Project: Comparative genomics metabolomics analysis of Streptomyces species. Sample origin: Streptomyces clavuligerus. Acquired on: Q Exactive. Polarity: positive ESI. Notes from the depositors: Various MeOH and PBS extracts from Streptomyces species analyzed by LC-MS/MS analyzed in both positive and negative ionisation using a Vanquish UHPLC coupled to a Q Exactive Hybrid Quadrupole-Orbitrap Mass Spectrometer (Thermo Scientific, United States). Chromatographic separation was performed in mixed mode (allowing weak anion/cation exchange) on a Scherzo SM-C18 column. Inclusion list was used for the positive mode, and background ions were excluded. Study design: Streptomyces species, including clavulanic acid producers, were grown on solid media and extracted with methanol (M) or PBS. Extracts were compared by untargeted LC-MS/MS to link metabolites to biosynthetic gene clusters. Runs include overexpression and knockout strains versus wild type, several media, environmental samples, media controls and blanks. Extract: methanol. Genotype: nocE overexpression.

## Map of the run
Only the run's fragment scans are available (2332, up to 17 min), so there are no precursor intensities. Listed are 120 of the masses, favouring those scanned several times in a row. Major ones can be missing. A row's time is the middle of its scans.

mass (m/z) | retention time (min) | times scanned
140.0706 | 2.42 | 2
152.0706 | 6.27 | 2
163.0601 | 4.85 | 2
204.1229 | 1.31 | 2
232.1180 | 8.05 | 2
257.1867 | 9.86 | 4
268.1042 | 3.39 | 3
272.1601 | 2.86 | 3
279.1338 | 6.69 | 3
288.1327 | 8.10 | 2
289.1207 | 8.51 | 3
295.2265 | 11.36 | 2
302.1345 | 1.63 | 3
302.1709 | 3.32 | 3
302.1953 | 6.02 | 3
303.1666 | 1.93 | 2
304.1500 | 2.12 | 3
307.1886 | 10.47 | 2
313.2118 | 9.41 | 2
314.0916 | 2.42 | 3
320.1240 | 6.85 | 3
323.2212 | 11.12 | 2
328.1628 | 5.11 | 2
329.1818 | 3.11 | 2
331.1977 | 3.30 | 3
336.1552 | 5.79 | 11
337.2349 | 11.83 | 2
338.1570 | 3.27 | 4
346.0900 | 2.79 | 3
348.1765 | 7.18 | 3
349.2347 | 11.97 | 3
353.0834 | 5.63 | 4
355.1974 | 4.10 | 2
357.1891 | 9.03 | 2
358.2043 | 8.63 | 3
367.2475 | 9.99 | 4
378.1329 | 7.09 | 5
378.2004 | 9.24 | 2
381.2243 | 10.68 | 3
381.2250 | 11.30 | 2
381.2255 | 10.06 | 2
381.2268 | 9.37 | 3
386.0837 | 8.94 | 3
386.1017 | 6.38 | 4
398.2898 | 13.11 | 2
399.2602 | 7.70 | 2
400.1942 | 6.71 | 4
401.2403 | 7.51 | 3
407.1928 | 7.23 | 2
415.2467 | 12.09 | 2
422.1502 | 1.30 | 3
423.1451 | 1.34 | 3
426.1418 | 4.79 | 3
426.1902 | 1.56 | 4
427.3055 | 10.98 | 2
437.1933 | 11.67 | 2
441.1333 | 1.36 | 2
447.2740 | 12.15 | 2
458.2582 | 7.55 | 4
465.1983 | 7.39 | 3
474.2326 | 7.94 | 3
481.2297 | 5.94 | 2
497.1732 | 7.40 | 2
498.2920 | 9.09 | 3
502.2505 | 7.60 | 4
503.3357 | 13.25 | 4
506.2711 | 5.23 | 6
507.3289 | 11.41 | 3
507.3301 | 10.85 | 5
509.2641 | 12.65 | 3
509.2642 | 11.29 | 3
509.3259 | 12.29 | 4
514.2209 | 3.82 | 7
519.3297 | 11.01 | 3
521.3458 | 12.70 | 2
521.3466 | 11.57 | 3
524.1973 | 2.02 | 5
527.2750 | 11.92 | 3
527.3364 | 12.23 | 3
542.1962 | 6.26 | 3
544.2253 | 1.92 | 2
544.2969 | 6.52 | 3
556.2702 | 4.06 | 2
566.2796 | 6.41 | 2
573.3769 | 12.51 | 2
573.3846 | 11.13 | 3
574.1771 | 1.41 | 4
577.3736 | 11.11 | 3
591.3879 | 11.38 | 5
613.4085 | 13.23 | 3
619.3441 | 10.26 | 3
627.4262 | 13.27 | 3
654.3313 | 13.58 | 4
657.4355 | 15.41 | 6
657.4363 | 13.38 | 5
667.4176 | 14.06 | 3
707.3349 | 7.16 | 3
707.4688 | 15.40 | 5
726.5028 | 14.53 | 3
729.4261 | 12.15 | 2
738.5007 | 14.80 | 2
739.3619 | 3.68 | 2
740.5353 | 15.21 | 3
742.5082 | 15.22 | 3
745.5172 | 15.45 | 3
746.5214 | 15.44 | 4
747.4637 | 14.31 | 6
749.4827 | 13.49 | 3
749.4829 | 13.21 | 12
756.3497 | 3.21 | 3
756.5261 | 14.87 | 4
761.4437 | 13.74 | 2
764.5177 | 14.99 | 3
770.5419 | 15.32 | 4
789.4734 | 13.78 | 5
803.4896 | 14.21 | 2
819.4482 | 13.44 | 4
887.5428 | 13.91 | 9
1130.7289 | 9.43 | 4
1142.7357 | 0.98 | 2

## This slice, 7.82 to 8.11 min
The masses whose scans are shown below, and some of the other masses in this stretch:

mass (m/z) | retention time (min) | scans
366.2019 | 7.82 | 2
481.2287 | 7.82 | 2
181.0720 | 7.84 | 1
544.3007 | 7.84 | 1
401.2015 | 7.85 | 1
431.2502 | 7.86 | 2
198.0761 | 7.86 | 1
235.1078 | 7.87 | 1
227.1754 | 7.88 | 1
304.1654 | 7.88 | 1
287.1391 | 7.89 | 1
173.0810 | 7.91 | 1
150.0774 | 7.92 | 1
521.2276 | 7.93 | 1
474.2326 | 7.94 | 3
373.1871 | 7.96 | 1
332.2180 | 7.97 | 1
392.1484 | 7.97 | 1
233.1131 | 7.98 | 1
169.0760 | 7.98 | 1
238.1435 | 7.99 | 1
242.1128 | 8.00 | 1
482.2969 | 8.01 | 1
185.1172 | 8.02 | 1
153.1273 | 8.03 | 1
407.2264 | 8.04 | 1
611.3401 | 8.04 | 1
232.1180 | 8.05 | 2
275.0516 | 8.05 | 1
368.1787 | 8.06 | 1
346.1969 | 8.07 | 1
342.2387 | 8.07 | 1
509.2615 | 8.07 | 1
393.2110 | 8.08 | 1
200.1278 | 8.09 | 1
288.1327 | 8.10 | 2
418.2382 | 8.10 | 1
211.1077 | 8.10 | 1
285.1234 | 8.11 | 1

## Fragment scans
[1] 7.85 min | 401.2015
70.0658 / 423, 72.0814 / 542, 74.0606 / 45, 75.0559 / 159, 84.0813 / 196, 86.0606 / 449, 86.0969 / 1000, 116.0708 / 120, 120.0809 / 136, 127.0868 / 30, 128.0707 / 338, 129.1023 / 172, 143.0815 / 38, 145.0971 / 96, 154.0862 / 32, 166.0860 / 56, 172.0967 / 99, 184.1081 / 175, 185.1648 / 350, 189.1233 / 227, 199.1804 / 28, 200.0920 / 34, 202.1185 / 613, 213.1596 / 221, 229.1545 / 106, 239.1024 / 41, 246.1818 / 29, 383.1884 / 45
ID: By mass alone: 129.1023 C6H13N2O+, 128.0707 C6H10NO2+, 86.0969 C5H12N+, 86.0606 C4H8NO+, 84.0813 C5H10N+. Possible markers: 86.0969 (leucine or isoleucine immonium), 84.0813 (lysine or pipecolate immonium).

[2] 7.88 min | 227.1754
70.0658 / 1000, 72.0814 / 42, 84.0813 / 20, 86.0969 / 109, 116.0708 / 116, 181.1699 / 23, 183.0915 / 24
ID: Assigned ions: 116.0708 C5H10NO2+, 86.0969 C5H12N+, 72.0814 C4H10N+, 70.0658 C4H8N+. The ion is C12H23N2O2+. Likely class: Carboxylic acids and derivatives.

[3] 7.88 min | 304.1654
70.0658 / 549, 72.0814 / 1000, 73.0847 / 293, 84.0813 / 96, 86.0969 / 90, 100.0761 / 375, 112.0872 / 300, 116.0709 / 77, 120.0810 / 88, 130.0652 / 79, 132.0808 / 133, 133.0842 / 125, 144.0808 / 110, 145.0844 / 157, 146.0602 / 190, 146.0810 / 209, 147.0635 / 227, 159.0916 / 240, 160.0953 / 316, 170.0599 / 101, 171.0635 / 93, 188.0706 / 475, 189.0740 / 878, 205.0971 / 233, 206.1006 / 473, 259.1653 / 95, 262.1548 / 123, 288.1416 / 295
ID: Neutral losses: C2H2O to 262.1548. [M+H]+ of C16H21N3O3; probably Val-trp, CC(C)C(N)C(=O)NC(Cc1c[nH]c2ccccc12)C(=O)O or a near isomer. Likely class: Carboxylic acids and derivatives.
Chance of each structure for C16H21N3O3 [M+H]+:
- 15% Val-trp, CC(C)C(N)C(=O)NC(Cc1c[nH]c2ccccc12)C(=O)O
- 3% NCCCCC(=O)NC(Cc1c[nH]c2ccccc12)C(=O)O (in silico)
- 82% not listed

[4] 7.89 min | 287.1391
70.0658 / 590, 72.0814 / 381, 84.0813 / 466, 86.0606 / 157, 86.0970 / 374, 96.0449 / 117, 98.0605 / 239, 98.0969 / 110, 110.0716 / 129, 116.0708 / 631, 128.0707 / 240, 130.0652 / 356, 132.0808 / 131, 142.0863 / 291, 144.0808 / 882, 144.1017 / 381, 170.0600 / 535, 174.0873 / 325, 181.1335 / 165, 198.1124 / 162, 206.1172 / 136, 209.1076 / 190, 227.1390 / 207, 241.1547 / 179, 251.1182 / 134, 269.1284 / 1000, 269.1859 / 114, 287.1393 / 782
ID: Elutes with scan 3, and the two masses fit one molecule, C16H21N3O3, as [M+H]+ there and [M+H-NH3]+ here. So this ion is probably C16H19N2O3+.

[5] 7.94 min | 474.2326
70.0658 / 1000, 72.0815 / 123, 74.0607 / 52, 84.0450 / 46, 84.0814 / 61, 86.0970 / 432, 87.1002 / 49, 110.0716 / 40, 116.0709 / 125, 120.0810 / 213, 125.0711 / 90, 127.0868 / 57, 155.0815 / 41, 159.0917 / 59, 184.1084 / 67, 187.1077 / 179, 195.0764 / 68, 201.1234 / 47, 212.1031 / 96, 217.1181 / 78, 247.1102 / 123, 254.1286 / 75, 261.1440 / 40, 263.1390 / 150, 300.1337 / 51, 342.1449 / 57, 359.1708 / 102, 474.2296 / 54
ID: By mass alone: 125.0711 C6H9N2O+, 120.0810 C8H10N+, 116.0709 C5H10NO2+, 86.0970 C5H12N+, 84.0814 C5H10N+. Possible markers: 120.0810 (phenylalanine immonium), 86.0970 (leucine or isoleucine immonium).

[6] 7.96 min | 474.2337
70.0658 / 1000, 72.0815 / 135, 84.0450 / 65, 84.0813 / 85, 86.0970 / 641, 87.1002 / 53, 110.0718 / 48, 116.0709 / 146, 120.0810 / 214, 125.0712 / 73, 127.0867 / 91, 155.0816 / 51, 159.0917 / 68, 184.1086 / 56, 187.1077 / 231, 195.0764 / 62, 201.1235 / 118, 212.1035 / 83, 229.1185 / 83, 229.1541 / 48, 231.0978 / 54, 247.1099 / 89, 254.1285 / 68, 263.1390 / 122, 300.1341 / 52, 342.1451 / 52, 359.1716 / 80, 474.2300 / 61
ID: By mass alone: 127.0867 C6H11N2O+, 120.0810 C8H10N+, 116.0709 C5H10NO2+, 86.0970 C5H12N+, 84.0813 C5H10N+. Possible markers: 120.0810 (phenylalanine immonium), 86.0970 (leucine or isoleucine immonium).

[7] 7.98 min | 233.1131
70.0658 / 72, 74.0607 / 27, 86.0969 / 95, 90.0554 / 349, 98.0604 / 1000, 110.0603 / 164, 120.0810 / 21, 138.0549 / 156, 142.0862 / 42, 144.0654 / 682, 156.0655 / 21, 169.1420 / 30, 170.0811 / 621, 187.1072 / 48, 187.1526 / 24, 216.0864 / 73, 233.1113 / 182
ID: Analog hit: Gamma-Glutamylalanine | CC(NC(=O)CCC(N)C(=O)O)C(=O)O | [M+H]+ | delta +14.0157 | +CH2. Likely C9H16N2O5, observed as [M+H]+. The scaffold is a hypothesis.

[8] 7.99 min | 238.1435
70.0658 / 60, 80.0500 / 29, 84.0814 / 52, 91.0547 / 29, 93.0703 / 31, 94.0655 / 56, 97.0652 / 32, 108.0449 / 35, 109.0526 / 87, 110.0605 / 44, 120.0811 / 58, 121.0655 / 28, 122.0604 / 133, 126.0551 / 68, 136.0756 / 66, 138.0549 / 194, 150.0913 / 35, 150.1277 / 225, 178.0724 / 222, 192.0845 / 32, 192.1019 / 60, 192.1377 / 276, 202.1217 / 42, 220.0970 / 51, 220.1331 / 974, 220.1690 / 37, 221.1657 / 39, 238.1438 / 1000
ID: Ion C13H20NO3+, likely [M+H]+ of C13H19NO3; structure open.

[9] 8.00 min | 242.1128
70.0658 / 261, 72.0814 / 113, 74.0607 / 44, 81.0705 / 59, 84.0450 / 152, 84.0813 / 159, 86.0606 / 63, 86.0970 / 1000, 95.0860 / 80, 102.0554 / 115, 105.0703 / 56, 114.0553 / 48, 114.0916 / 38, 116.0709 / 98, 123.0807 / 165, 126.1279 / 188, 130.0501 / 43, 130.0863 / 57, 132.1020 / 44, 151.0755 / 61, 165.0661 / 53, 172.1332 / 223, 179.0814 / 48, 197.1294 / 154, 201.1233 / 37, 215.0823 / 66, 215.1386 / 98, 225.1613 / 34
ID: By mass alone: 116.0709 C5H10NO2+, 102.0554 C4H8NO2+, 86.0970 C5H12N+, 84.0813 C5H10N+, 84.0450 C4H6NO+. Possible markers: 86.0970 (leucine or isoleucine immonium), 84.0813 (lysine or pipecolate immonium), 84.0450 (glutamate or glutamine fragment).

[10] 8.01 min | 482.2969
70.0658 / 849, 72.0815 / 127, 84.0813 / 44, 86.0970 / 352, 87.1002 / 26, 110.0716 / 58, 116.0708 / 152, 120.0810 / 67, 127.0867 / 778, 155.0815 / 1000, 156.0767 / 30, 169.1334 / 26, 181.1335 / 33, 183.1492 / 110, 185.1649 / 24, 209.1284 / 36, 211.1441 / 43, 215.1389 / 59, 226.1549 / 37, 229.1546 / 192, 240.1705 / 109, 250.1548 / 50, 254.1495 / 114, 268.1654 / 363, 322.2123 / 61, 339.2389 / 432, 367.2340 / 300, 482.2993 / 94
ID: Assigned product ions: 155.0815 C7H11N2O2+, 127.0867 C6H11N2O+, 70.0658 C4H8N+. Ion C23H40N5O6+, likely [M+H]+ of C23H39N5O6; structure open. Likely class: Polypeptides.

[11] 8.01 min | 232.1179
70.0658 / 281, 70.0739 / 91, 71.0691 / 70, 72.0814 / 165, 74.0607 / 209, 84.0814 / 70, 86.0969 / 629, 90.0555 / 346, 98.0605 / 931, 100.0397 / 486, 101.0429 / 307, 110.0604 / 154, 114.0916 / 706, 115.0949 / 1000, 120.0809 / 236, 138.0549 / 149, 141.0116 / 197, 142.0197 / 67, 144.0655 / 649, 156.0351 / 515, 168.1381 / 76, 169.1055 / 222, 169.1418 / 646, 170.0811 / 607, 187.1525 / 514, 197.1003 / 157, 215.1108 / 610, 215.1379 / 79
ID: Neutral losses: C6H10O5 to 70.0658. Ion C10H18NO5+, likely [M+H]+ of C10H17NO5; structure open.

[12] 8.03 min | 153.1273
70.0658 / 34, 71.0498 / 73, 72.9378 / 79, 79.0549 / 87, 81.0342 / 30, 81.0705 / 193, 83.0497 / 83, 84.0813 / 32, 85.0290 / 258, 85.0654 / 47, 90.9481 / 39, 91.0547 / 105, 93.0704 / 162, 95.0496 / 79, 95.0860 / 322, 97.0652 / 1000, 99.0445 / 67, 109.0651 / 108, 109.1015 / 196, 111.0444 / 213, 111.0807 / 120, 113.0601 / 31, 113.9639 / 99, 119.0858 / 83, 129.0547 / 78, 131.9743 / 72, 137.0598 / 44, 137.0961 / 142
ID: Fragment formulas: 97.0652 C6H9O+, 95.0860 C7H11+. The ion is C10H17O+.

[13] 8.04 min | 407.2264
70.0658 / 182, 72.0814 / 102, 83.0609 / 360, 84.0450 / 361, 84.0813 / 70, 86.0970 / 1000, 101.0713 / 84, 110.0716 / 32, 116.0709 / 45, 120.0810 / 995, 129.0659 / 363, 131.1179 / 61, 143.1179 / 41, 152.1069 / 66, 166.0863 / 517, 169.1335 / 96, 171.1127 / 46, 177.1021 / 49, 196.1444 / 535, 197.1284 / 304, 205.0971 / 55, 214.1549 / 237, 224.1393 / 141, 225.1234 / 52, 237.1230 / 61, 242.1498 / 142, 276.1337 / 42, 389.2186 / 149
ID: By mass alone: 129.0659 C5H9N2O2+, 120.0810 C8H10N+, 86.0970 C5H12N+, 84.0450 C4H6NO+, 83.0609 C4H7N2+. Possible markers: 120.0810 (phenylalanine immonium), 86.0970 (leucine or isoleucine immonium), 84.0450 (glutamate or glutamine fragment). Tentative formulas, best first: C18H32N4NaO5+, score 0.11.

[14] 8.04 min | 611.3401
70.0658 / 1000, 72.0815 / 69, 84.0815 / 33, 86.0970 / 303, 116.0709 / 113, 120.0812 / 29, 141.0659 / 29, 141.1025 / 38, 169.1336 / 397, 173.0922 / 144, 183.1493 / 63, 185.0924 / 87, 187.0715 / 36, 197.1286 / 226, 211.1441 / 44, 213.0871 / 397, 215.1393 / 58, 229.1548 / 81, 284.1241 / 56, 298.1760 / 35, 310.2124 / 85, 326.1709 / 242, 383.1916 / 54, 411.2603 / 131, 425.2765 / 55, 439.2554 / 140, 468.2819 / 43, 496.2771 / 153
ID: Ion C28H47N6O9+, likely [M+H]+ of C28H46N6O9; structure open. Likely class: Polypeptides.

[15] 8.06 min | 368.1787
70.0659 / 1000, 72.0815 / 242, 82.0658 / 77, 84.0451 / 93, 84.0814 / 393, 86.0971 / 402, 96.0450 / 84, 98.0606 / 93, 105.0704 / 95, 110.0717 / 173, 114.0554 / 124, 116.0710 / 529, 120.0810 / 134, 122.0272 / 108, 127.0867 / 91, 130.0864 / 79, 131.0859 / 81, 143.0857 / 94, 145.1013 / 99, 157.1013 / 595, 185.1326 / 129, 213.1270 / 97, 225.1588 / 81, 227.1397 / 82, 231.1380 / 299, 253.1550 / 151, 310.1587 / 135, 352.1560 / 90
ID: Ion C15H27N3NaO6+, likely [M+Na]+ of C15H27N3O6; structure open. Likely class: Carboxylic acids and derivatives. This ion alone may not settle the call.

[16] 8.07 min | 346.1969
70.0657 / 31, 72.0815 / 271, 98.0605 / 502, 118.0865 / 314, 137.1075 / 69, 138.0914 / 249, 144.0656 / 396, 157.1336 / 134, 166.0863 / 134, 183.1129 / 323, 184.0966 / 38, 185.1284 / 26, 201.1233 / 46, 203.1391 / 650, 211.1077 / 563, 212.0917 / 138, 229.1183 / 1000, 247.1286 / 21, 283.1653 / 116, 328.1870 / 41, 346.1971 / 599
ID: Appears at about the same time as scan 15, and the two masses fit one molecule, C15H27N3O6, as [M+Na]+ there and [M+H]+ here. The ion is then C15H28N3O6+.

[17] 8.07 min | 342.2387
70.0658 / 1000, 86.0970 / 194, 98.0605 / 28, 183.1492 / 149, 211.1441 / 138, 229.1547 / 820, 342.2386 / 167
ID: Neutral formula C17H31N3O4 ([M+H]+); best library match diprotin A, SMILES CCC(C)C(N)C(=O)N1CCCC1C(=O)NC(C(=O)O)C(C)CC. Stereochemistry is not determined. (Organic acids and derivatives > Carboxylic acids and derivatives)

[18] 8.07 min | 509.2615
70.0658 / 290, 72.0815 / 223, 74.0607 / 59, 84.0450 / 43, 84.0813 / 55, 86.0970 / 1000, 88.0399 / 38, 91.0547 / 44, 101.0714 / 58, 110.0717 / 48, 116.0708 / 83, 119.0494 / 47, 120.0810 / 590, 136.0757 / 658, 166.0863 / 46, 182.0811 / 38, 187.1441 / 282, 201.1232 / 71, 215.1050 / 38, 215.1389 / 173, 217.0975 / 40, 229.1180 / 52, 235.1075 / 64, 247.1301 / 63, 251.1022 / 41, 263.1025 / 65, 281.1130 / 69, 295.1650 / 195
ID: Best ion formula, uncertain: C24H37N4O8+.

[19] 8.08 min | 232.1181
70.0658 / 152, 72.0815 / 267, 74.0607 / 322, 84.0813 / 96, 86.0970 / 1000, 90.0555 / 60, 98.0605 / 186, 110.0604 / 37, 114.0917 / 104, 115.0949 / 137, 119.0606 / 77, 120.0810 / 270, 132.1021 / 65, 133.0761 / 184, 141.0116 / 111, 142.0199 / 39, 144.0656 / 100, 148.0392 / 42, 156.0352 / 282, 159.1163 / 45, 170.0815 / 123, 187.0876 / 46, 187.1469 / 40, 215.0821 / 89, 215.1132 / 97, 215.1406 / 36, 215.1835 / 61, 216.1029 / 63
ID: Neutral losses: C6H10O5 to 70.0658. Best ion formula, uncertain: C10H18NO5+. Likely class: Carboxylic acids and derivatives.
Chance of each structure for C10H17NO5 [M+H]+:
- 14% N-succinyl-leucine, CC(C)CC(NC(=O)CCC(=O)O)C(=O)O
- 86% not listed

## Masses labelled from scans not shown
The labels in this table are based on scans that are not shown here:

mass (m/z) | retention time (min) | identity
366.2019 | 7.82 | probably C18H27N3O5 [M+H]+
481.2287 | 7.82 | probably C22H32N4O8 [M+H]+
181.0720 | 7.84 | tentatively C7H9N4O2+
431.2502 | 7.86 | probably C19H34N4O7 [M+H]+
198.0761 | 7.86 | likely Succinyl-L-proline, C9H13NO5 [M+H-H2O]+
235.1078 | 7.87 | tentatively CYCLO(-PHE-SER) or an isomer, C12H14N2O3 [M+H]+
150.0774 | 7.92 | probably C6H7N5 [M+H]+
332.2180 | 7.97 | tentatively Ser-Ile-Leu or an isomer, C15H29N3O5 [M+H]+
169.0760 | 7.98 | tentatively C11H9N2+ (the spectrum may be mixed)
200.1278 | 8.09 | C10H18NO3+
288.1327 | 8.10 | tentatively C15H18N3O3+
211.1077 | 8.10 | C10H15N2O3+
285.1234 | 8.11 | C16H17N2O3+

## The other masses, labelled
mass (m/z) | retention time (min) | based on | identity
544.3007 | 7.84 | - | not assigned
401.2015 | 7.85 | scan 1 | not assigned
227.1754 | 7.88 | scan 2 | C12H23N2O2+
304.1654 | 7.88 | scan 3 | likely Val-trp or an isomer, C16H21N3O3 [M+H]+
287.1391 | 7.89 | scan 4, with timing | probably [M+H-NH3]+ of the molecule that gives 304.1654 (likely Val-trp or an isomer)
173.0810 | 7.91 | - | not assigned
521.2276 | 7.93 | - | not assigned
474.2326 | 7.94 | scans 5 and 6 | not assigned
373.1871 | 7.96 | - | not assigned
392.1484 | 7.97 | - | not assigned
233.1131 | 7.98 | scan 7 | probably C9H16N2O5 [M+H]+
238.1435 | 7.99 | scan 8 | probably C13H19NO3 [M+H]+
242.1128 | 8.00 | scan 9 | not assigned
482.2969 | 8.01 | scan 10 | probably C23H39N5O6 [M+H]+
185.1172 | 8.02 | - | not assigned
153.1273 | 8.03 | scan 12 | C10H17O+
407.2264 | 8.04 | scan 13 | not assigned
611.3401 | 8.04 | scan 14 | probably C28H46N6O9 [M+H]+
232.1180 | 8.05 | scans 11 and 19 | probably C10H17NO5 [M+H]+
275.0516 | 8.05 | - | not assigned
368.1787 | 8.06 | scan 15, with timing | probably [M+Na]+ of the molecule that gives 346.1969 (C15H27N3O6)
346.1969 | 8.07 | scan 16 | probably C15H27N3O6 [M+H]+
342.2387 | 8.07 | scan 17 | putatively diprotin A or an isomer, C17H31N3O4 [M+H]+
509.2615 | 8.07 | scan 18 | tentatively C24H37N4O8+
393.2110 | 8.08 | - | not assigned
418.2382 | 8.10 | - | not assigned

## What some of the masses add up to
- At 7.88 min, 2 masses probably come from one molecule, likely Val-trp or an isomer (C16H21N3O3): 304.1654 [M+H]+ and 287.1391 [M+H-NH3]+.
- At 8.07 min, 2 masses probably come from one molecule, C15H27N3O6: 346.1969 [M+H]+ and 368.1787 [M+Na]+.